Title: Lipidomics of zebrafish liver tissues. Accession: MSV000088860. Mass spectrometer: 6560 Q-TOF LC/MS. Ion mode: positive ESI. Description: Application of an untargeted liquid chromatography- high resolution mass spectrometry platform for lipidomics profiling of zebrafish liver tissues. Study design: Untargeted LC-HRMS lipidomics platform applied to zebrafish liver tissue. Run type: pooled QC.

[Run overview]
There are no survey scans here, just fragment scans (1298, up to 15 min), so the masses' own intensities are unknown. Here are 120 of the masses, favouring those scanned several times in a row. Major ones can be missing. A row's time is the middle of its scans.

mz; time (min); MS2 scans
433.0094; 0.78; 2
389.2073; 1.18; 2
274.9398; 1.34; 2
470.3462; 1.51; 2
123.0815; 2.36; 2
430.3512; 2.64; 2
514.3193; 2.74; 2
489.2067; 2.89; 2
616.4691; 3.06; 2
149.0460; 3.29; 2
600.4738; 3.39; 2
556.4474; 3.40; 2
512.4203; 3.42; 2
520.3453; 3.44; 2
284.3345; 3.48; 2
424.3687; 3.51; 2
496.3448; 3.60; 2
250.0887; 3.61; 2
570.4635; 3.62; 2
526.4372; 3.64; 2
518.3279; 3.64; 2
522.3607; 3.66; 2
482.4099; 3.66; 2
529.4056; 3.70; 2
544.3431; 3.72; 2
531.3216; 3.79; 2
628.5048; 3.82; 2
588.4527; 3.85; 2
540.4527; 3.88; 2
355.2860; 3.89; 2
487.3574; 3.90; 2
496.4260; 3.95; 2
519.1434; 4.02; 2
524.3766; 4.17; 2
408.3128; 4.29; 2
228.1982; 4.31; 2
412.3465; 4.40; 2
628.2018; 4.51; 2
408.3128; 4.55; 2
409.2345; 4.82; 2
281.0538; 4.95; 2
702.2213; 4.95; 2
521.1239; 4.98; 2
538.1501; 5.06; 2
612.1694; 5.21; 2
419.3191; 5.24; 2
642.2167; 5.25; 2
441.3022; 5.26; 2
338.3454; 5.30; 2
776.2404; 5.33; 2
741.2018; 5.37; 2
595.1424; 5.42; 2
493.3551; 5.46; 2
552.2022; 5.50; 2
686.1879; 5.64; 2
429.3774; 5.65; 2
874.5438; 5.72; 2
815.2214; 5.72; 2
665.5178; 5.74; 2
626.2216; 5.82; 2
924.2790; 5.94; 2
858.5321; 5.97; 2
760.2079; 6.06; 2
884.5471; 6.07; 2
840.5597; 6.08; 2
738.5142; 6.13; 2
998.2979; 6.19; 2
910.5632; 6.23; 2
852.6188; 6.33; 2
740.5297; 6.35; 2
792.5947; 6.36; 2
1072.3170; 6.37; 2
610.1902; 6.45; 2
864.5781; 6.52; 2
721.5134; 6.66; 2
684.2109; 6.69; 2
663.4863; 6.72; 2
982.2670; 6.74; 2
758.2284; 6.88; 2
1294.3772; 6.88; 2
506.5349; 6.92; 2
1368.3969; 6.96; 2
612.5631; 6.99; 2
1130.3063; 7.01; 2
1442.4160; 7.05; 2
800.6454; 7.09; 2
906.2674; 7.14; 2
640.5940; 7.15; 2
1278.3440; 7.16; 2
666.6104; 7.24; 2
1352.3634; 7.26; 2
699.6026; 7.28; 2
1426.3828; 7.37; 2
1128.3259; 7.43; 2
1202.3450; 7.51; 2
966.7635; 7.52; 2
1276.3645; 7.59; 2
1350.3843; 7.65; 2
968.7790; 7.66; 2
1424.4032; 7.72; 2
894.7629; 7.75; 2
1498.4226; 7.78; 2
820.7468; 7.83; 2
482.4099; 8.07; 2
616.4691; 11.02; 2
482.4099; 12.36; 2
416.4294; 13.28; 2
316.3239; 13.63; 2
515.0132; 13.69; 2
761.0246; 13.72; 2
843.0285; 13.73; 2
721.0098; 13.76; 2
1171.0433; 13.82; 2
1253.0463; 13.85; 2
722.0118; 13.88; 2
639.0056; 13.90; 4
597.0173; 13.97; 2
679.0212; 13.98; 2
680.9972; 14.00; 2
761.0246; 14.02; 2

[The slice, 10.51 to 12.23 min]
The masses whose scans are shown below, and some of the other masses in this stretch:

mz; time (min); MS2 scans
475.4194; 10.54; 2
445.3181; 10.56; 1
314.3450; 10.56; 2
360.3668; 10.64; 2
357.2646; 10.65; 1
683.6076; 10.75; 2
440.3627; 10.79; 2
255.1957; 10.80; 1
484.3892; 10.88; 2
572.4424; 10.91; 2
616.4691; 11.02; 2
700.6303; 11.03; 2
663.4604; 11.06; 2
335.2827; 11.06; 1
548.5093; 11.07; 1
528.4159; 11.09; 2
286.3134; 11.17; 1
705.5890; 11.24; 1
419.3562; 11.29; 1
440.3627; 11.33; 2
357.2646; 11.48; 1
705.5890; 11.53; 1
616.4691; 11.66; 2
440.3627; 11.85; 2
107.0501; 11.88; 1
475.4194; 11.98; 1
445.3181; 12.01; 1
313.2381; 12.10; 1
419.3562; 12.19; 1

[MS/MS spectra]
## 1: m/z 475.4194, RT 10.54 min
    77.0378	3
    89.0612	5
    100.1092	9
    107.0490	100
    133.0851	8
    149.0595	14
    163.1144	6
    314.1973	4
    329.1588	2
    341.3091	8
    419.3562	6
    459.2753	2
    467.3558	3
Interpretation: Tentatively octadecyl 3-(3-tert-butyl-4-hydroxyphenyl)propanoate, CCCCCCCCCCCCCCCCCCOC(=O)CCc1ccc(O)c(C(C)(C)C)c1 or a related isomer (C31H54O3, [M+H]+). (p = 0.64). Likely class: Fatty Acyls. This scan alone may not settle the call.
Assigned peaks:
- 107.0490 = C7H7O+
- 149.0595 = C9H9O2+

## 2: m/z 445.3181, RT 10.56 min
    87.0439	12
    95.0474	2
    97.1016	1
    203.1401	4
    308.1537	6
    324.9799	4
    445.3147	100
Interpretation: Likely formula C22H46O7 ([M+Na]+, ion C22H46NaO7+). (p = 0.84). Likely class: Organooxygen compounds. Another ion of the same compound would help confirm this.
Assigned peaks:
- 87.0439 = C4H7O2+
- 95.0474 = C4H8NaO+
- 97.1016 = C7H13+
- 445.3147 = precursor

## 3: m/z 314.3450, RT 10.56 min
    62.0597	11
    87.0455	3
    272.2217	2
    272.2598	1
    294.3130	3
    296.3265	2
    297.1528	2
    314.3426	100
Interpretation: Composition C20H44NO+; not identified further.

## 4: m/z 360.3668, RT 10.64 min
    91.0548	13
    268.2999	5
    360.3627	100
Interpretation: Cetalkonium, CCCCCCCCCCCCCCCC[N+](C)(C)Cc1ccccc1 or a close isomer (C25H46N, [M]+). (p = 0.95). Likely class: Benzene and substituted derivatives.
Assigned peaks:
- 91.0548 = C7H7+
- 268.2999 = C18H38N+
- 360.3627 = precursor
Ranked candidates for C25H46N [M]+:
- Cetalkonium, CCCCCCCCCCCCCCCC[N+](C)(C)Cc1ccccc1 0.47
- something else 0.53

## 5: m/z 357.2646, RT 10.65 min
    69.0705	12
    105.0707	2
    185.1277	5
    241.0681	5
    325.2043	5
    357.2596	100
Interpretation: Best ion formula, uncertain: C18H38NaO5+. Another ion of the same compound would help confirm this.

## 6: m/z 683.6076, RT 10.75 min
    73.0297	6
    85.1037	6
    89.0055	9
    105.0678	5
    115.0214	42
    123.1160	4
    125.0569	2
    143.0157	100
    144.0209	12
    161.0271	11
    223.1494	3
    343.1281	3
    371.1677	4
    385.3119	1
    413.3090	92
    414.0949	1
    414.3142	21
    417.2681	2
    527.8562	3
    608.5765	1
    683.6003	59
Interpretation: Tentatively octadecyl 3-(3-octadecoxy-3-oxopropyl)sulfanylpropanoate, CCCCCCCCCCCCCCCCCCOC(=O)CCSCCC(=O)OCCCCCCCCCCCCCCCCCC or a related isomer (C42H82O4S, [M+H]+). (p = 0.61).
Assigned peaks:
- 89.0055 = C3H5OS+
- 115.0214 = C5H7OS+
- 143.0157 = C6H7O2S+
- 161.0271 = C6H9O3S+
- 413.3090 = C24H45O3S+
- 683.6003 = precursor

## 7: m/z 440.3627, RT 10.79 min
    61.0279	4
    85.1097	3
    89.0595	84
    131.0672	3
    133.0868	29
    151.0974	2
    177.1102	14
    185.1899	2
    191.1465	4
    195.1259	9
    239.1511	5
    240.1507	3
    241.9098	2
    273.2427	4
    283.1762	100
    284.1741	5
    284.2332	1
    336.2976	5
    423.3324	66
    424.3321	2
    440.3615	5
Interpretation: Tentatively CCCCCCCCCCOCCOCCOCCOCCOCCOCCO or a related isomer (C22H46O7, [M+NH4]+). (p = 0.51). Likely class: Organooxygen compounds.
Assigned peaks:
- 61.0279 = C2H5O2+
- 89.0595 = C4H9O2+
- 133.0868 = C6H13O3+
- 283.1762 = C12H27O7+
- 423.3324 = C22H47O7+
- 440.3615 = precursor
Ranked candidates for C22H46O7 [M+NH4]+:
- CCCCCCCCCCOCCOCCOCCOCCOCCOCCO 0.42
- CCCCCCCCC(C)OCCOCCOCCOCCOCCOCCO (in silico) 0.05
- CCCCCC(CCC)COCCOCCOCCOCCOCCOCCO 0.05
- something else 0.48

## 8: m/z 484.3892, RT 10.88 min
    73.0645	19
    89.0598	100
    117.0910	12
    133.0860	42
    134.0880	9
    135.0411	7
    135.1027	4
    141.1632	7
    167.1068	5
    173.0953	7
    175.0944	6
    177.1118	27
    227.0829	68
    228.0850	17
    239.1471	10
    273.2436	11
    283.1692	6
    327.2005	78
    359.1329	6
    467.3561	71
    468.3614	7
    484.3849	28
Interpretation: Tentatively CCCCCCCCCCOCCOCCOCCOCCOCCOCCOCCO or a related isomer (C24H50O8, [M+NH4]+). (p = 0.51). Likely class: Organooxygen compounds.
Assigned peaks:
- 73.0645 = C4H9O+
- 89.0598 = C4H9O2+
- 117.0910 = C6H13O2+
- 133.0860 = C6H13O3+
- 141.1632 = C10H21+
- 167.1068 = C10H15O2+
- 173.0953 = C12H13O+
- 177.1118 = C8H17O4+
- 239.1471 = C10H23O6+
- 327.2005 = C14H31O8+
- 467.3561 = C24H51O8+
- 484.3849 = precursor
Ranked candidates for C24H50O8 [M+NH4]+:
- CCCCCCCCCCOCCOCCOCCOCCOCCOCCOCCO 0.46
- CCCCCC(CCC)COCCOCCOCCOCCOCCOCCOCCO 0.06
- CC(C)CCCCCCCOCCOCCOCCOCCOCCOCCOCCO 0.03
- something else 0.45

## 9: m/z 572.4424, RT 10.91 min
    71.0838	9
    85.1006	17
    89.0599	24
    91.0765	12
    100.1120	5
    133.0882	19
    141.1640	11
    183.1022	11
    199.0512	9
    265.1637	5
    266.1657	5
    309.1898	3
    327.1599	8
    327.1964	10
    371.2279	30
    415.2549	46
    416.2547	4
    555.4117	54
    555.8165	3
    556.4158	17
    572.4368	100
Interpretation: Best ion formula, uncertain: C28H62NO10+. This scan alone may not settle the call. (p = 0.67).
Assigned peaks:
- 85.1006 = C6H13+
- 89.0599 = C4H9O2+
- 141.1640 = C10H21+
- 183.1022 = C10H15O3+
- 265.1637 = C12H25O6+
- 309.1898 = C14H29O7+
- 371.2279 = C16H35O9+
- 415.2549 = C18H39O10+
- 555.4117 = C28H59O10+
- 572.4368 = precursor

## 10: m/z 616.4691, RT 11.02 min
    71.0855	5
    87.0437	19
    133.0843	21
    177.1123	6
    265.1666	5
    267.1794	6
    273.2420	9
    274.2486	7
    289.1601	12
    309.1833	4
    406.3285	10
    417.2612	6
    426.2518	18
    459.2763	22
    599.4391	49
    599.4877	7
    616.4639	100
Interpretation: Likely formula C30H62O11 ([M+NH4]+, ion C30H66NO11+). (p = 0.86). Likely class: Organooxygen compounds. This scan alone may not settle the call.
Assigned peaks:
- 71.0855 = C5H11+
- 87.0437 = C4H7O2+
- 177.1123 = C8H17O4+
- 267.1794 = C12H27O6+
- 273.2420 = C16H33O3+
- 309.1833 = C21H25O2+
- 599.4391 = C30H63O11+
- 616.4639 = precursor
Ranked candidates for C30H62O11 [M+NH4]+:
- CCCCCCCCCCOCCOCCOCCOCCOCCOCCOCCOCCOCCOCCO 0.43
- CCCCCCC(CCC)OCCOCCOCCOCCOCCOCCOCCOCCOCCOCCO 0.03
- CCCCCCCCC(C)OCCOCCOCCOCCOCCOCCOCCOCCOCCOCCO (in silico) 0.03
- something else 0.51

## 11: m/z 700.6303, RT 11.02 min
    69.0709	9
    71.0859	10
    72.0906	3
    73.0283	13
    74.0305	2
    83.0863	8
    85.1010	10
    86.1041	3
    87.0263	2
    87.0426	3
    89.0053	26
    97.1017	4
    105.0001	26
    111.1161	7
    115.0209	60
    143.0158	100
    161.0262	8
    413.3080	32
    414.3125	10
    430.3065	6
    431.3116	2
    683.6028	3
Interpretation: Best ion formula, uncertain: C42H86NO4S+. (p = 0.58).
Assigned peaks:
- 71.0859 = C5H11+
- 73.0283 = C3H5O2+
- 83.0863 = C6H11+
- 85.1010 = C6H13+
- 89.0053 = C3H5OS+
- 105.0001 = C3H5O2S+
- 111.1161 = C8H15+
- 115.0209 = C5H7OS+
- 143.0158 = C6H7O2S+
- 161.0262 = C6H9O3S+

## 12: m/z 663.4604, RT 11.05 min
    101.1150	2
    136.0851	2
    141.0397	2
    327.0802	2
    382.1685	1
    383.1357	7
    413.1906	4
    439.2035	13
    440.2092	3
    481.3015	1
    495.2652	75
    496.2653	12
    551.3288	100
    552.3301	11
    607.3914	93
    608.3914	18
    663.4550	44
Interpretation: [M+H]+ of C42H63O4P, probably Tris(2,4-di-tert-butylphenyl)phosphate, CC(C)(C)c1ccc(OP(=O)(Oc2ccc(C(C)(C)C)cc2C(C)(C)C)Oc2ccc(C(C)(C)C)cc2C(C)(C)C)c(C(C)(C)C)c1. (p = 0.87). Likely class: Organic phosphoric acids and derivatives.
Assigned peaks:
- 439.2035 = C26H32O4P+
- 495.2652 = C30H40O4P+
- 551.3288 = C34H48O4P+
- 607.3914 = C38H56O4P+
- 663.4550 = precursor
Ranked candidates for C42H63O4P [M+H]+:
- Tris(2,4-di-tert-butylphenyl)phosphate, CC(C)(C)c1ccc(OP(=O)(Oc2ccc(C(C)(C)C)cc2C(C)(C)C)Oc2ccc(C(C)(C)C)cc2C(C)(C)C)c(C(C)(C)C)c1 0.87
- something else 0.13

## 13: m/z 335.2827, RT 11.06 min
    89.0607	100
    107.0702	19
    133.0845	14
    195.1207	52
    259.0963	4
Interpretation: Likely formula C18H38O5 ([M+H]+, ion C18H39O5+). (p = 0.85).
Assigned peaks:
- 107.0702 = C4H11O3+
Ranked candidates for C18H38O5 [M+H]+:
- 2-[2-[2-(2-decoxyethoxy)ethoxy]ethoxy]ethanol, CCCCCCCCCCOCCOCCOCCOCCO 0.45
- 2-[2-[2-[2-(2-methylnonoxy)ethoxy]ethoxy]ethoxy]ethanol, CCCCCCCC(C)COCCOCCOCCOCCO 0.04
- something else 0.51

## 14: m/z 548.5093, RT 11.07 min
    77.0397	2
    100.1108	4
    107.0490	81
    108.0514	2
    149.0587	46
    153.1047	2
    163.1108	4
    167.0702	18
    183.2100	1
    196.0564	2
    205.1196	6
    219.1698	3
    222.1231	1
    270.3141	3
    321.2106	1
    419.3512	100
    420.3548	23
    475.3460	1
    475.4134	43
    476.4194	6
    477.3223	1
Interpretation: Likely Irganox 1076, CCCCCCCCCCCCCCCCCCOC(=O)CCc1cc(C(C)(C)C)c(O)c(C(C)(C)C)c1 or a close isomer (C35H62O3, [M+NH4]+). (p = 0.71). Likely class: Fatty Acyls.
Assigned peaks:
- 107.0490 = C7H7O+
- 149.0587 = C9H9O2+
- 163.1108 = C11H15O+
- 167.0702 = C9H11O3+
- 419.3512 = C27H47O3+
- 475.4134 = C31H55O3+

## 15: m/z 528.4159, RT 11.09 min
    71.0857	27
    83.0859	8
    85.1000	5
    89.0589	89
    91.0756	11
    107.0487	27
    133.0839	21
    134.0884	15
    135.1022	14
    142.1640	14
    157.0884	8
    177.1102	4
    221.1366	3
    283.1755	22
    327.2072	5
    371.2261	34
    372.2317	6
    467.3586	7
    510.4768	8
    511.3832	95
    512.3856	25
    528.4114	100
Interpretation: Tentatively CCCCCCCCCCOCCOCCOCCOCCOCCOCCOCCOCCO or a related isomer (C26H54O9, [M+NH4]+). (p = 0.54). Likely class: Organooxygen compounds.
Assigned peaks:
- 71.0857 = C5H11+
- 83.0859 = C6H11+
- 89.0589 = C4H9O2+
- 91.0756 = C4H11O2+
- 107.0487 = C7H7O+
- 135.1022 = C6H15O3+
- 283.1755 = C12H27O7+
- 371.2261 = C16H35O9+
- 467.3586 = C24H51O8+
- 511.3832 = C26H55O9+
- 528.4114 = precursor

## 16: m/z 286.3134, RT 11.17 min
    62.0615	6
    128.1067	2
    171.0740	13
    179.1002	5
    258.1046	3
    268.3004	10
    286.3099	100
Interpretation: Best ion formula, uncertain: C18H40NO+.

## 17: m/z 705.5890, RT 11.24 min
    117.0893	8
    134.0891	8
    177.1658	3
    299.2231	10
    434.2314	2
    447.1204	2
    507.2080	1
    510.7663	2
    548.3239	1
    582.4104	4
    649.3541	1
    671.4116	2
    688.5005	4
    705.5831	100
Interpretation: Best ion formula, uncertain: C42H82NaO4S+. Another ion of the same compound would help confirm this.

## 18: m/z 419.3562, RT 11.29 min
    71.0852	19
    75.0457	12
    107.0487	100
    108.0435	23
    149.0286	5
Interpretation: Best ion formula, uncertain: C27H47O3+. (p = 0.81).
Assigned peaks:
- 71.0852 = C5H11+
- 107.0487 = C7H7O+
Ranked candidates for C27H46O3 [M+H]+:
- octadecyl 3-(4-hydroxyphenyl)propanoate, CCCCCCCCCCCCCCCCCCOC(=O)CCc1ccc(O)cc1 0.34
- nonadecyl 2-(4-hydroxyphenyl)acetate, CCCCCCCCCCCCCCCCCCCOC(=O)Cc1ccc(O)cc1 0.09
- 21-(4-hydroxyphenyl)henicosanoic acid, O=C(O)CCCCCCCCCCCCCCCCCCCCc1ccc(O)cc1 0.07
- 3-(4-hydroxyphenyl)propyl octadecanoate, CCCCCCCCCCCCCCCCCC(=O)OCCCc1ccc(O)cc1 0.07
- 3-(4-octadecoxyphenyl)propanoic acid, CCCCCCCCCCCCCCCCCCOc1ccc(CCC(=O)O)cc1 0.04
- something else 0.39

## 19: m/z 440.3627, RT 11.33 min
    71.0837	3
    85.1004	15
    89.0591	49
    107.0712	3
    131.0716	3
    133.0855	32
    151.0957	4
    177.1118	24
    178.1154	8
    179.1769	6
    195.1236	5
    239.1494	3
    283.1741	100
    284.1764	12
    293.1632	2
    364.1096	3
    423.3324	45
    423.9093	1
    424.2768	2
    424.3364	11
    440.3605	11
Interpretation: Tentatively CCCCCCCCCCOCCOCCOCCOCCOCCOCCO or a related isomer (C22H46O7, [M+NH4]+). (p = 0.51). Likely class: Organooxygen compounds.
Assigned peaks:
- 85.1004 = C6H13+
- 89.0591 = C4H9O2+
- 133.0855 = C6H13O3+
- 151.0957 = C6H15O4+
- 177.1118 = C8H17O4+
- 195.1236 = C8H19O5+
- 283.1741 = C12H27O7+
- 423.3324 = C22H47O7+
- 440.3605 = precursor
Ranked candidates for C22H46O7 [M+NH4]+:
- CCCCCCCCCCOCCOCCOCCOCCOCCOCCO 0.42
- CCCCCCCCC(C)OCCOCCOCCOCCOCCOCCO (in silico) 0.05
- CCCCCC(CCC)COCCOCCOCCOCCOCCOCCO 0.05
- something else 0.48

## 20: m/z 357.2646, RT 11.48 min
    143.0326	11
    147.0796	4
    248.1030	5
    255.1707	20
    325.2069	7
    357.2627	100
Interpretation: Best ion formula, uncertain: C18H38NaO5+. Another ion of the same compound would help confirm this.

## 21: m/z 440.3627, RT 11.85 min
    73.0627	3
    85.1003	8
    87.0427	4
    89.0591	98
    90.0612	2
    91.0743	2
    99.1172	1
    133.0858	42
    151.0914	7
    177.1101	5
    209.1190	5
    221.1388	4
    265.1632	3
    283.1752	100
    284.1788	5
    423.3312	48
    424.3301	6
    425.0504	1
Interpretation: Tentatively CCCCCCCCCCOCCOCCOCCOCCOCCOCCO or a related isomer (C22H46O7, [M+NH4]+). (p = 0.51). Likely class: Organooxygen compounds.
Assigned peaks:
- 85.1003 = C6H13+
- 89.0591 = C4H9O2+
- 133.0858 = C6H13O3+
- 283.1752 = C12H27O7+
- 423.3312 = C22H47O7+
Ranked candidates for C22H46O7 [M+NH4]+:
- CCCCCCCCCCOCCOCCOCCOCCOCCOCCO 0.42
- CCCCCCCCC(C)OCCOCCOCCOCCOCCOCCO (in silico) 0.05
- CCCCCC(CCC)COCCOCCOCCOCCOCCOCCO 0.05
- something else 0.48

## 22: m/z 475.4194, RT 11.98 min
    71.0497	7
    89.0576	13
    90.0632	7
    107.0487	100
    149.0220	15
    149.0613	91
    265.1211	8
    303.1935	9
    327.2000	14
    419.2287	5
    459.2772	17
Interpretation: Best ion formula, uncertain: C31H55O3+. This scan alone may not settle the call. Some main peaks are unassigned, so the spectrum may be mixed.

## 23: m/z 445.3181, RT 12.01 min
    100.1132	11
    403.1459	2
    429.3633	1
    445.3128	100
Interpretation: Best ion formula, uncertain: C22H46NaO7+. Another ion of the same compound would help confirm this.

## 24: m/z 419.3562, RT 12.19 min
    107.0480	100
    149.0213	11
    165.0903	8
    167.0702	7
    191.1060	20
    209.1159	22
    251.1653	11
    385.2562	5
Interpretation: Best ion formula, uncertain: C27H47O3+. The call may need more than this one scan. (p = 0.62).
Assigned peaks:
- 107.0480 = C7H7O+
- 165.0903 = C10H13O2+
- 167.0702 = C9H11O3+
- 191.1060 = C12H15O2+
- 209.1159 = C12H17O3+
- 251.1653 = C15H23O3+
Ranked candidates for C27H46O3 [M+H]+:
- octadecyl 3-(4-hydroxyphenyl)propanoate, CCCCCCCCCCCCCCCCCCOC(=O)CCc1ccc(O)cc1 0.17
- something else 0.83

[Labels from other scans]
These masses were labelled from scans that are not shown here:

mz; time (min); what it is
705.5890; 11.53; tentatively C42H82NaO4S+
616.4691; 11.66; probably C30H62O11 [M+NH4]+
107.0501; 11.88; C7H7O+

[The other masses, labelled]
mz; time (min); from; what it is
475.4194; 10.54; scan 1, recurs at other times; tentatively octadecyl 3-(3-tert-butyl-4-hydroxyphenyl)propanoate or an isomer, C31H54O3 [M+H]+, usually a lab contaminant (perhaps background, or a peak's tail)
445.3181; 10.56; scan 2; probably C22H46O7 [M+Na]+
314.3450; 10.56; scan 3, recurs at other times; probably C20H44NO+ (perhaps background, or a peak's tail)
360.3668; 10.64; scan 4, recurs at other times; Cetalkonium or an isomer, C25H46N [M]+, usually a lab contaminant (perhaps background, or a peak's tail)
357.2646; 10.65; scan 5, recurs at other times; tentatively C18H38NaO5+ (perhaps background, or a peak's tail)
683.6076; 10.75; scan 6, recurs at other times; tentatively octadecyl 3-(3-octadecoxy-3-oxopropyl)sulfanylpropanoate or an isomer, C42H82O4S [M+H]+, usually a lab contaminant (perhaps background, or a peak's tail)
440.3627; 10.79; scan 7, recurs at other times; tentatively CCCCCCCCCCOCCOCCOCCOCCOCCOCCO or an isomer, C22H46O7 [M+NH4]+, usually a lab contaminant (perhaps background, or a peak's tail)
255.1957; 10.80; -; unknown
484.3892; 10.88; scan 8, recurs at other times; tentatively CCCCCCCCCCOCCOCCOCCOCCOCCOCCOCCO or an isomer, C24H50O8 [M+NH4]+, usually a lab contaminant (perhaps background, or a peak's tail)
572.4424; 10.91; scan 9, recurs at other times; tentatively C28H62NO10+ (perhaps background, or a peak's tail)
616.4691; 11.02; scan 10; probably C30H62O11 [M+NH4]+
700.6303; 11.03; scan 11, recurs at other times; tentatively C42H86NO4S+ (perhaps background, or a peak's tail)
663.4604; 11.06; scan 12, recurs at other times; likely Tris(2,4-di-tert-butylphenyl)phosphate, C42H63O4P [M+H]+, usually a lab contaminant (perhaps background, or a peak's tail)
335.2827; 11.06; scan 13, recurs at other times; probably C18H38O5 [M+H]+ (perhaps background, or a peak's tail)
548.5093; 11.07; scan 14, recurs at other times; likely Irganox 1076 or an isomer, C35H62O3 [M+NH4]+, usually a lab contaminant (perhaps background, or a peak's tail)
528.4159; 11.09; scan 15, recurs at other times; tentatively CCCCCCCCCCOCCOCCOCCOCCOCCOCCOCCOCCO or an isomer, C26H54O9 [M+NH4]+, usually a lab contaminant (perhaps background, or a peak's tail)
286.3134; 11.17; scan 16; tentatively C18H40NO+
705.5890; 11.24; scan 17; tentatively C42H82NaO4S+
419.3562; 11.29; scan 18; tentatively C27H47O3+
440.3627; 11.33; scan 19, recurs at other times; tentatively CCCCCCCCCCOCCOCCOCCOCCOCCOCCO or an isomer, C22H46O7 [M+NH4]+, usually a lab contaminant (perhaps background, or a peak's tail)
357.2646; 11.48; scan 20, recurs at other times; tentatively C18H38NaO5+ (perhaps background, or a peak's tail)
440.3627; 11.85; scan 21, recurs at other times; tentatively CCCCCCCCCCOCCOCCOCCOCCOCCOCCO or an isomer, C22H46O7 [M+NH4]+, usually a lab contaminant (perhaps background, or a peak's tail)
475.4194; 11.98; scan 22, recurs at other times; tentatively C31H55O3+ (the spectrum may be mixed) (perhaps background, or a peak's tail)
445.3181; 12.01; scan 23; tentatively C22H46NaO7+
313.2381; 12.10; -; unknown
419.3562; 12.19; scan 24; tentatively C27H47O3+